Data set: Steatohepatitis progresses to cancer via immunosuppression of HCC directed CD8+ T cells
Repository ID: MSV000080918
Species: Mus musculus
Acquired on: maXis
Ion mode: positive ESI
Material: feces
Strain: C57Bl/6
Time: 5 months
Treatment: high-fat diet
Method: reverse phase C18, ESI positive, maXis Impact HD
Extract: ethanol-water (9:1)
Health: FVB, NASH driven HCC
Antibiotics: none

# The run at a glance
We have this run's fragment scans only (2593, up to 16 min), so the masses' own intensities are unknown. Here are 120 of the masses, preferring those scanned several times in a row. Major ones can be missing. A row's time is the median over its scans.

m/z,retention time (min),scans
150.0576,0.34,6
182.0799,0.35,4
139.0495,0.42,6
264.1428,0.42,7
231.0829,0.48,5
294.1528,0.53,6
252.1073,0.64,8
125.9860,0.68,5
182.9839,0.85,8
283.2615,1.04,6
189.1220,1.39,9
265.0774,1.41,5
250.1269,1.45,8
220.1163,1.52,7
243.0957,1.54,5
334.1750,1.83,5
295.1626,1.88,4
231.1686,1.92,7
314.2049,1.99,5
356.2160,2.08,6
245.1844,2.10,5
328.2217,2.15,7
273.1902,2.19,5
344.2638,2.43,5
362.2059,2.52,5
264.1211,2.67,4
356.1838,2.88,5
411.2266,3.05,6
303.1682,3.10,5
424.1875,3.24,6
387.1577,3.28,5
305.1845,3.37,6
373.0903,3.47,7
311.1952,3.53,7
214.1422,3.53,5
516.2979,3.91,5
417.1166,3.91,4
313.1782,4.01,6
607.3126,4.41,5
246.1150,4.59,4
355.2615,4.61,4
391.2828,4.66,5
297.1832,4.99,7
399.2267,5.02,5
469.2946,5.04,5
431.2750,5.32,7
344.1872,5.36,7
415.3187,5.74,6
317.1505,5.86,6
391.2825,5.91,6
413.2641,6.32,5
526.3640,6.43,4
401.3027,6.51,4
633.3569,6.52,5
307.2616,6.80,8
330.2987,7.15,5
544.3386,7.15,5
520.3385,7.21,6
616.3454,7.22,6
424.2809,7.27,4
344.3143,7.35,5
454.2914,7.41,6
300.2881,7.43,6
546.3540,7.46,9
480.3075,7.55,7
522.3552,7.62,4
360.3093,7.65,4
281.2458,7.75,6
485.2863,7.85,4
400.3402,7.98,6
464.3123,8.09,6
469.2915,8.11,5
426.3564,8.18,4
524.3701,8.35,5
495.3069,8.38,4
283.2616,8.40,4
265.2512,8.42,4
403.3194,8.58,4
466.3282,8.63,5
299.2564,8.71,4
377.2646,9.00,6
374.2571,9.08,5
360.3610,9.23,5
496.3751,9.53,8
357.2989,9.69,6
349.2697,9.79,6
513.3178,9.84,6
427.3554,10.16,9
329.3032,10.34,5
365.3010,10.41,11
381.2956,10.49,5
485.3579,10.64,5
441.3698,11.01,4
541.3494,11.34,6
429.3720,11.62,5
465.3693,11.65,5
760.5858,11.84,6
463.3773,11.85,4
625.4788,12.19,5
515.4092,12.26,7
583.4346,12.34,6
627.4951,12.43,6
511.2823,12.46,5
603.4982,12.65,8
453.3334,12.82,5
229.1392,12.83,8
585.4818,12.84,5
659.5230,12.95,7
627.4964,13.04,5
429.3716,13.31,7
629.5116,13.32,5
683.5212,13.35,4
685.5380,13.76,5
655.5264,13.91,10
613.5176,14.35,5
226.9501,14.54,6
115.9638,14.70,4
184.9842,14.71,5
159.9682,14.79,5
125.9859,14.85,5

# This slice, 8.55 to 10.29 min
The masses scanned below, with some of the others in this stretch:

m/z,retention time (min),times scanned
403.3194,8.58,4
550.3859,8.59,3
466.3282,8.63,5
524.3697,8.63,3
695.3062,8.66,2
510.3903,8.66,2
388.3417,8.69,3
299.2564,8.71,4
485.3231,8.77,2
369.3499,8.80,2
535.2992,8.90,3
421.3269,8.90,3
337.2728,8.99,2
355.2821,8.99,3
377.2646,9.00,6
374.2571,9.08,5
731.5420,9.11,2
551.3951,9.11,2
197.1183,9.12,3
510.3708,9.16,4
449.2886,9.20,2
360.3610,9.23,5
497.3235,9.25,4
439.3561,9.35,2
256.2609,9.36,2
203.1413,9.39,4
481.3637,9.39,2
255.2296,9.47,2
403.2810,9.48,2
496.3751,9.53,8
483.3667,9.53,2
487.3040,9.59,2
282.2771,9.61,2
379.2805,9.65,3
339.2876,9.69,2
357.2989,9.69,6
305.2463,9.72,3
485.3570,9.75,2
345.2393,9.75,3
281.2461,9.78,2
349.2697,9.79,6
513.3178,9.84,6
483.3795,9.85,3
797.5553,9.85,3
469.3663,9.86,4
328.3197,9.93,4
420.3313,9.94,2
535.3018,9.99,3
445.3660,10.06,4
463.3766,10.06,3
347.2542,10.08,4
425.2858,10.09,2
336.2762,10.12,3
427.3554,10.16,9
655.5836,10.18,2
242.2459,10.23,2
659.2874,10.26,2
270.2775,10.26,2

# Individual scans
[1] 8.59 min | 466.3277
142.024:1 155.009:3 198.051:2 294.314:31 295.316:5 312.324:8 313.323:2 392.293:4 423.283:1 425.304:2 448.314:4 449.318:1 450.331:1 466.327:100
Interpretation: Ion C23H49NO6P+, likely [M+H]+ of C23H48NO6P; structure open.
Peaks:
  155.009: C3H8O5P+
  198.051: C5H13NO5P+
  294.314: C20H40N+
  312.324: C20H42NO+
  392.293: C20H43NO4P+ (C3H6O2 lost)
  423.283: C21H44O6P+ (C2H5N lost)
  425.304: C21H46O6P+ (C2H3N lost)
  448.314: C23H47NO5P+ (H2O lost)
  466.327: C23H49NO6P+ precursor
Ranked candidates for C23H48NO6P [M+H]+:
  CCCCCCCCC=CCCCCCCCCNCCOP(=O)(O)OCC(O)CO (in silico) 0.09
  not listed 0.91

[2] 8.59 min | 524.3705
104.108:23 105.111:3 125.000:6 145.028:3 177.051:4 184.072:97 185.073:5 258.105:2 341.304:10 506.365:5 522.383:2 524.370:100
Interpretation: Ion formula C26H55NO7P+; adduct and structure open. Likely class: Glycerophospholipids.
Peaks:
  104.108: C5H14NO+
  125.000: C2H6O4P+
  184.072: C5H15NO4P+
  341.304: C21H41O3+
  524.370: C26H55NO7P+ precursor

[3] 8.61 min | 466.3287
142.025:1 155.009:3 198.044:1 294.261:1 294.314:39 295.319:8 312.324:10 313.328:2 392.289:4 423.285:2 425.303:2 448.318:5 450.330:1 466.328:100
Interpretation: Ion C23H49NO6P+, likely [M+H]+ of C23H48NO6P; structure open. Likely class: Glycerophospholipids.
Peaks:
  155.009: C3H8O5P+
  294.314: C20H40N+
  312.324: C20H42NO+
  392.289: C20H43NO4P+ (C3H6O2 lost)
  423.285: C21H44O6P+ (C2H5N lost)
  425.303: C21H46O6P+ (C2H3N lost)
  448.318: C23H47NO5P+ (H2O lost)
  466.328: C23H49NO6P+ precursor
Ranked candidates for C23H48NO6P [M+H]+:
  CCCCCCCCC=CCCCCCCCCNCCOP(=O)(O)OCC(O)CO (in silico) 0.09
  not listed 0.91

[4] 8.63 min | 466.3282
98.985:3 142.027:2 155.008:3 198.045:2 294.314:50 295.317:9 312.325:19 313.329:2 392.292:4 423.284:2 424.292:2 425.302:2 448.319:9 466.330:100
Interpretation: Ion C23H49NO6P+, likely [M+H]+ of C23H48NO6P; structure open.
Peaks:
  98.985: H4O4P+
  155.008: C3H8O5P+
  294.314: C20H40N+
  312.325: C20H42NO+
  392.292: C20H43NO4P+ (C3H6O2 lost)
  423.284: C21H44O6P+ (C2H5N lost)
  425.302: C21H46O6P+ (C2H3N lost)
  448.319: C23H47NO5P+ (H2O lost)
  466.330: C23H49NO6P+ precursor
Ranked candidates for C23H48NO6P [M+H]+:
  CCCCCCCCC=CCCCCCCCCNCCOP(=O)(O)OCC(O)CO (in silico) 0.09
  not listed 0.91

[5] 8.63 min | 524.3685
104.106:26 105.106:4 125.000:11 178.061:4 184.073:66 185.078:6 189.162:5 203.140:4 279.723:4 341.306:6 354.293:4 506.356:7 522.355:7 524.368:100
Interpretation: lysophosphatidylcholine; LPC 18:0; C26H54NO7P; [M+H]+. Branching and the place of the chain on the backbone are not determined.
Peaks:
  104.106: C5H14NO+
  125.000: C2H6O4P+
  178.061: C6H13NO3P+
  189.162: C14H21+
  203.140: C14H19O+
  506.356: C26H53NO6P+ (H2O lost)
  524.368: C26H55NO7P+ precursor

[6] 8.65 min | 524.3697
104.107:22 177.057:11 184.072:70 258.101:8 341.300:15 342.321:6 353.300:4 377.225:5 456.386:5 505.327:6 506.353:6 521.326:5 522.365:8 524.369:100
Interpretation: [M+H]+ of LPC 18:0, C26H54NO7P (rule-based lipid annotation). Branching and the place of the chain on the backbone are not determined.
Peaks:
  104.107: C5H14NO+
  184.072: C5H15NO4P+
  341.300: C21H41O3+
  353.300: C22H41O3+
  506.353: C26H53NO6P+ (H2O lost)

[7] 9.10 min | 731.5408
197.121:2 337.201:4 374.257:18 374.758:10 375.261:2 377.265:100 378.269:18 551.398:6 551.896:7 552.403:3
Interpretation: Ion formula C42H76NaO8+; adduct and structure open.
Peaks:
  337.201: C19H29O5+

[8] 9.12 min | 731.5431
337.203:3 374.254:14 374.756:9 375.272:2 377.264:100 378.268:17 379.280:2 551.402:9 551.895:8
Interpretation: Ion formula C42H76NaO8+; adduct and structure open.

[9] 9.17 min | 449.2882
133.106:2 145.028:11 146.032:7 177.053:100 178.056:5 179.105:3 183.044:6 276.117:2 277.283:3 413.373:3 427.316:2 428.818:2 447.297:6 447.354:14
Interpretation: Best ion formula, uncertain: C26H41O6+.
Peaks:
  145.028: C9H5O2+
  177.053: C10H9O3+
  183.044: C12H7O2+
Ranked candidates for C26H40O6 [M+H]+:
  16-feruloyloxypalmitic acid, COc1cc(C=CC(=O)OCCCCCCCCCCCCCCCC(=O)O)ccc1O 0.38
  not listed 0.62

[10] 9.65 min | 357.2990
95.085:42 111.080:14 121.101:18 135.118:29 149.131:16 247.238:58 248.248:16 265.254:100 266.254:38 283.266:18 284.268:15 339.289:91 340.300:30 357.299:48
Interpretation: Ion formula C21H41O4+; adduct and structure open.
Peaks:
  95.085: C7H11+
  111.080: C7H11O+
  121.101: C9H13+
  135.118: C10H15+
  149.131: C11H17+
  247.238: C18H31+
  265.254: C18H33O+ (C3H8O3 lost)
  339.289: C21H39O3+ (H2O lost)
  357.299: C21H41O4+ precursor

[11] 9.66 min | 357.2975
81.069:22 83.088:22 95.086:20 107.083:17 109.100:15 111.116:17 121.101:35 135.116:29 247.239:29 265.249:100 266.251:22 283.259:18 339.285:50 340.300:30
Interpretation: C21H40O4, [M+H]+: MG 18:1 or an isomer (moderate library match).
Peaks:
  81.069: C6H9+
  95.086: C7H11+
  107.083: C8H11+
  109.100: C8H13+
  111.116: C8H15+
  121.101: C9H13+
  135.116: C10H15+
  247.239: C18H31+
  265.249: C18H33O+ (C3H8O3 lost)
  283.259: C18H35O2+ (C3H6O2 lost)
  339.285: C21H39O3+ (H2O lost)

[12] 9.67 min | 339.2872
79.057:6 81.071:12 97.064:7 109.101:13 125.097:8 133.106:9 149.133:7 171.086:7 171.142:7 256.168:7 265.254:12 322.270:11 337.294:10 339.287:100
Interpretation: Ion formula C21H39O3+; adduct and structure open. A better scan would help confirm this.

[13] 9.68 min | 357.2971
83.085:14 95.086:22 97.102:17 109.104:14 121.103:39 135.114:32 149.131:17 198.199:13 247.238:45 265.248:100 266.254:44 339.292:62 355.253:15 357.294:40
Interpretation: Ion C21H41O4+, likely [M+H]+ of C21H40O4; structure open. Likely class: Glycerolipids.
Peaks:
  83.085: C6H11+
  95.086: C7H11+
  97.102: C7H13+
  135.114: C10H15+
  149.131: C11H17+
  247.238: C18H31+
  265.248: C18H33O+ (C3H8O3 lost)
  357.294: C21H41O4+ precursor

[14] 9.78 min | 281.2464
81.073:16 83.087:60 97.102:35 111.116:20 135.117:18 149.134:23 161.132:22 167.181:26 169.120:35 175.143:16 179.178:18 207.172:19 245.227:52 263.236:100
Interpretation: Ion formula C18H33O2+; adduct and structure open.
Peaks:
  97.102: C7H13+
  111.116: C8H15+
  135.117: C10H15+
  169.120: C10H17O2+
  179.178: C13H23+
  207.172: C14H23O+ (C4H10O lost)
  245.227: C18H29+ (2 H2O lost)
  263.236: C18H31O+ (H2O lost)

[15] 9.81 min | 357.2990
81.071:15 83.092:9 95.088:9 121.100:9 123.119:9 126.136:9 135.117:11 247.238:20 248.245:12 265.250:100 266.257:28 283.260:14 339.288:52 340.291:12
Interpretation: Ion C21H41O4+, likely [M+H]+ of C21H40O4; structure open. Likely class: Glycerolipids.
Peaks:
  81.071: C6H9+
  121.100: C9H13+
  135.117: C10H15+
  247.238: C18H31+
  265.250: C18H33O+ (C3H8O3 lost)
  283.260: C18H35O2+ (C3H6O2 lost)
  339.288: C21H39O3+ (H2O lost)

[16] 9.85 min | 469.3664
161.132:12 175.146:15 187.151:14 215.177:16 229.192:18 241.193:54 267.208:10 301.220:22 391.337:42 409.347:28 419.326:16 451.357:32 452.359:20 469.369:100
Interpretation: Ion formula C31H49O3+; adduct and structure open.
Peaks:
  161.132: C12H17+
  175.146: C13H19+
  215.177: C16H23+
  229.192: C17H25+
  241.193: C18H25+
  267.208: C20H27+
  391.337: C29H43+ (C2H6O3 lost)
  409.347: C29H45O+ (C2H4O2 lost)
  419.326: C30H43O+
  451.357: C31H47O2+ (H2O lost)
  469.369: C31H49O3+ precursor

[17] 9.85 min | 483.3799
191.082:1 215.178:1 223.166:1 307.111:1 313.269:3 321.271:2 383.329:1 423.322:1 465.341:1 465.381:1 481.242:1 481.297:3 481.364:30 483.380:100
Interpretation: Best ion formula, uncertain: C30H52NaO3+. A better scan would help confirm this.

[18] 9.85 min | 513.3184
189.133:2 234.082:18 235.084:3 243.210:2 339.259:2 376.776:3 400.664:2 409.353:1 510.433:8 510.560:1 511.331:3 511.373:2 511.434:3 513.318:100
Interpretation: Best ion formula, uncertain: C29H46NaO6+. A better scan would help confirm this.

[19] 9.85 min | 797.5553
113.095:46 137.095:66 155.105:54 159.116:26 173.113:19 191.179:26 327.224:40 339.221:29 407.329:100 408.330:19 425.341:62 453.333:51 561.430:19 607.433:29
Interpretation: Low-mass fragments fit 159.116 C12H15+.

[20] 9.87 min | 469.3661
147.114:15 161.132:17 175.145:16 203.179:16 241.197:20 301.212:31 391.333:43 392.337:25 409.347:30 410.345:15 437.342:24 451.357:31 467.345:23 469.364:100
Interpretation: Ion formula C31H49O3+; adduct and structure open.
Peaks:
  147.114: C11H15+
  161.132: C12H17+
  203.179: C15H23+
  301.212: C20H29O2+
  391.333: C29H43+ (C2H6O3 lost)
  409.347: C29H45O+ (C2H4O2 lost)
  437.342: C30H45O2+ (CH4O lost)
  451.357: C31H47O2+ (H2O lost)
  469.364: C31H49O3+ precursor
Ranked candidates for C31H48O3 [M+H]+:
  methyl betulonate, C=C(C)C1CCC2(C(=O)OC)CCC3(C)C(CCC4C5(C)CCC(=O)C(C)(C)C5CCC43C)C12 0.22
  not listed 0.78

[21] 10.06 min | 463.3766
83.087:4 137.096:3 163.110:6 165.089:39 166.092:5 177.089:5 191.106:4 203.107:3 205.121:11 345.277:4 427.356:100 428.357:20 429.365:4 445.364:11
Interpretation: Ion formula C29H51O4+; adduct and structure open. Likely class: Prenol lipids.
Peaks:
  163.110: C11H15O+
  165.089: C10H13O2+
  177.089: C11H13O2+
  191.106: C12H15O2+
  205.121: C13H17O2+
  427.356: C29H47O2+ (2 H2O lost)
  445.364: C29H49O3+ (H2O lost)

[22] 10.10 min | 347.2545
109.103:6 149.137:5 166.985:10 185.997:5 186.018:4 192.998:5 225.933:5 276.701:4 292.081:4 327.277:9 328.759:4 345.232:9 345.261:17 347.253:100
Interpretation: Best ion formula, uncertain: C20H36NaO3+. A better scan would help confirm this.

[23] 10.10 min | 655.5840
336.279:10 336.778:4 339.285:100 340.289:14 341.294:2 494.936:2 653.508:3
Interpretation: Ion formula C38H80NaO6+; adduct and structure open.

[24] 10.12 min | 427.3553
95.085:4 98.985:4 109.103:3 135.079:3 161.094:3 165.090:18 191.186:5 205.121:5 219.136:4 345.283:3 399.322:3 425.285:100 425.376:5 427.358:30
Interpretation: Best ion formula, uncertain: C29H47O2+. Much of the strong signal is not assigned to this ion.

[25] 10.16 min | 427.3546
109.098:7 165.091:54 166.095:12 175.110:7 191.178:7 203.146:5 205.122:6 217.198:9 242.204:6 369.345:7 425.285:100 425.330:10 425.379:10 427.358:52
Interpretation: Ion formula C29H47O2+; adduct and structure open. A better scan would help confirm this.

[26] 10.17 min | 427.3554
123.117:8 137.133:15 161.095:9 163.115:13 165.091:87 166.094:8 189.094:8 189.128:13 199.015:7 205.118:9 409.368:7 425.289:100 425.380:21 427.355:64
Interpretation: Ion formula C29H47O2+; adduct and structure open. A better scan would help confirm this.

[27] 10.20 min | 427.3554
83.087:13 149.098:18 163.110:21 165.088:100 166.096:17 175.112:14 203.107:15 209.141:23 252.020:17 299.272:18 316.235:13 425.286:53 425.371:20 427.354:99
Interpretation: Ion formula C29H47O2+; adduct and structure open. A better scan would help confirm this. Much of the strong signal is not assigned to this ion.

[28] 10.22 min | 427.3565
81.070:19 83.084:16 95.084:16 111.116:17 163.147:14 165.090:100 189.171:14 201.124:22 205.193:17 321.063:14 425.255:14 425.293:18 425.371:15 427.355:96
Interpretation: Best ion formula, uncertain: C29H47O2+.
Peaks:
  81.070: C6H9+
  83.084: C6H11+
  95.084: C7H11+
  111.116: C8H15+
  163.147: C12H19+
  165.090: C10H13O2+
  201.124: C14H17O+
  205.193: C15H25+
  427.355: C29H47O2+ precursor
Ranked candidates for C29H46O2 [M+H]+:
  CC(C)=CCCC(C)=CCCC(C)CCCC1(C)CCc2c(C)c(O)c(C)c(C)c2O1 0.21
  CC(C)=CCCC(C)=CCCC(C)=CCCC(C)CCc1c(C)c(O)c(C)c(C)c1O 0.05
  not listed 0.74

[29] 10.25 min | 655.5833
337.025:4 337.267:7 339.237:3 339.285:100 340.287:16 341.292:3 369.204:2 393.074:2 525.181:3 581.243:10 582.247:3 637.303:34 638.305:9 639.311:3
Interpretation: Ion formula C38H80NaO6+; adduct and structure open.

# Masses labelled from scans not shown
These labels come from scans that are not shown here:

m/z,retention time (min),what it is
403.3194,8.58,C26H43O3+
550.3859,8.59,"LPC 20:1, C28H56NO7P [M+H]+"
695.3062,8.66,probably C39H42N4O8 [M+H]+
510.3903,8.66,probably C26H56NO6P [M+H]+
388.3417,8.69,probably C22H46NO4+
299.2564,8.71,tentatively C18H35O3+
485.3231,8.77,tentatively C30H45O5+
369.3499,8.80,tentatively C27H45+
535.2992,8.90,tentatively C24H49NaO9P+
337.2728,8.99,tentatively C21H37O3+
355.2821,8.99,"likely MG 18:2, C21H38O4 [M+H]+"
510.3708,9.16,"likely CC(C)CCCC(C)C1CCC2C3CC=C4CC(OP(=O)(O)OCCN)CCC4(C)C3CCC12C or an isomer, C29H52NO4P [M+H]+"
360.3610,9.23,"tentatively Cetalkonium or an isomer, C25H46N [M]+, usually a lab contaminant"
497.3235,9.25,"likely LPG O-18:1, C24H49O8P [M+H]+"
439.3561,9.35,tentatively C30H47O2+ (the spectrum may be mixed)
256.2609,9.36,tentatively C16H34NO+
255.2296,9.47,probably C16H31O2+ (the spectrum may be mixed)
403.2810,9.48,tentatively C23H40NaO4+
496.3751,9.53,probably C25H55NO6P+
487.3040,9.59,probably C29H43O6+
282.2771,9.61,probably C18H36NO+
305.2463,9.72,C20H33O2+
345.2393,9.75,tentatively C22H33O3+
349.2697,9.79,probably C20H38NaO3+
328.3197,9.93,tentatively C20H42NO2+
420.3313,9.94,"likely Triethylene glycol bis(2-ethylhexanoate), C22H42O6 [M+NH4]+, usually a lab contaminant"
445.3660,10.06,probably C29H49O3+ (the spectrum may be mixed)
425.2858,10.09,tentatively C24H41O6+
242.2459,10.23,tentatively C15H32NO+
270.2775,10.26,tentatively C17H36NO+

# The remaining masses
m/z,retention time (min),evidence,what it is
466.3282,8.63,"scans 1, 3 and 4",probably C23H48NO6P [M+H]+
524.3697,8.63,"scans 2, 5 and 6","LPC 18:0, C26H54NO7P [M+H]+"
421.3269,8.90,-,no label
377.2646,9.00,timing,probably [M+Na]+ of the molecule that gives 355.2821 (likely MG 18:2)
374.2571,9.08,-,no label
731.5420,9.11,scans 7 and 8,C42H76NaO8+
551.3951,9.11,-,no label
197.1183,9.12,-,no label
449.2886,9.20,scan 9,tentatively C26H41O6+
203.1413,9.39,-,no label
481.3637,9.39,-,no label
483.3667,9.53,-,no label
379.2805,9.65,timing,probably [M+Na]+ of the molecule that gives 357.2989 (tentatively MG 18:1 or an isomer)
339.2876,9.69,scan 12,probably C21H39O3+
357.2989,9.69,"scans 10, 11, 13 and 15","tentatively MG 18:1 or an isomer, C21H40O4 [M+H]+"
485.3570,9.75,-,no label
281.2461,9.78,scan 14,C18H33O2+
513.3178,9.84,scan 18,tentatively C29H46NaO6+
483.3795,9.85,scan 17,tentatively C30H52NaO3+
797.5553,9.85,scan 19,no label
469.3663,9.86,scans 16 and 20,C31H49O3+
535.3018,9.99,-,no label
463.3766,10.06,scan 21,C29H51O4+
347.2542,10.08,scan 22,tentatively C20H36NaO3+
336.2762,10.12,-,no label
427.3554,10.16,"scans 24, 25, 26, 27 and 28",tentatively C29H47O2+ (the spectrum may be mixed)
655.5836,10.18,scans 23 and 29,C38H80NaO6+
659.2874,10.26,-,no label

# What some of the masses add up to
- At 8.99 min, 2 masses probably come from one molecule, likely MG 18:2 (C21H38O4): 355.2821 [M+H]+ and 377.2646 [M+Na]+.
- At 9.69 min, 2 masses probably come from one molecule, tentatively MG 18:1 or an isomer (C21H40O4): 357.2989 [M+H]+ and 379.2805 [M+Na]+.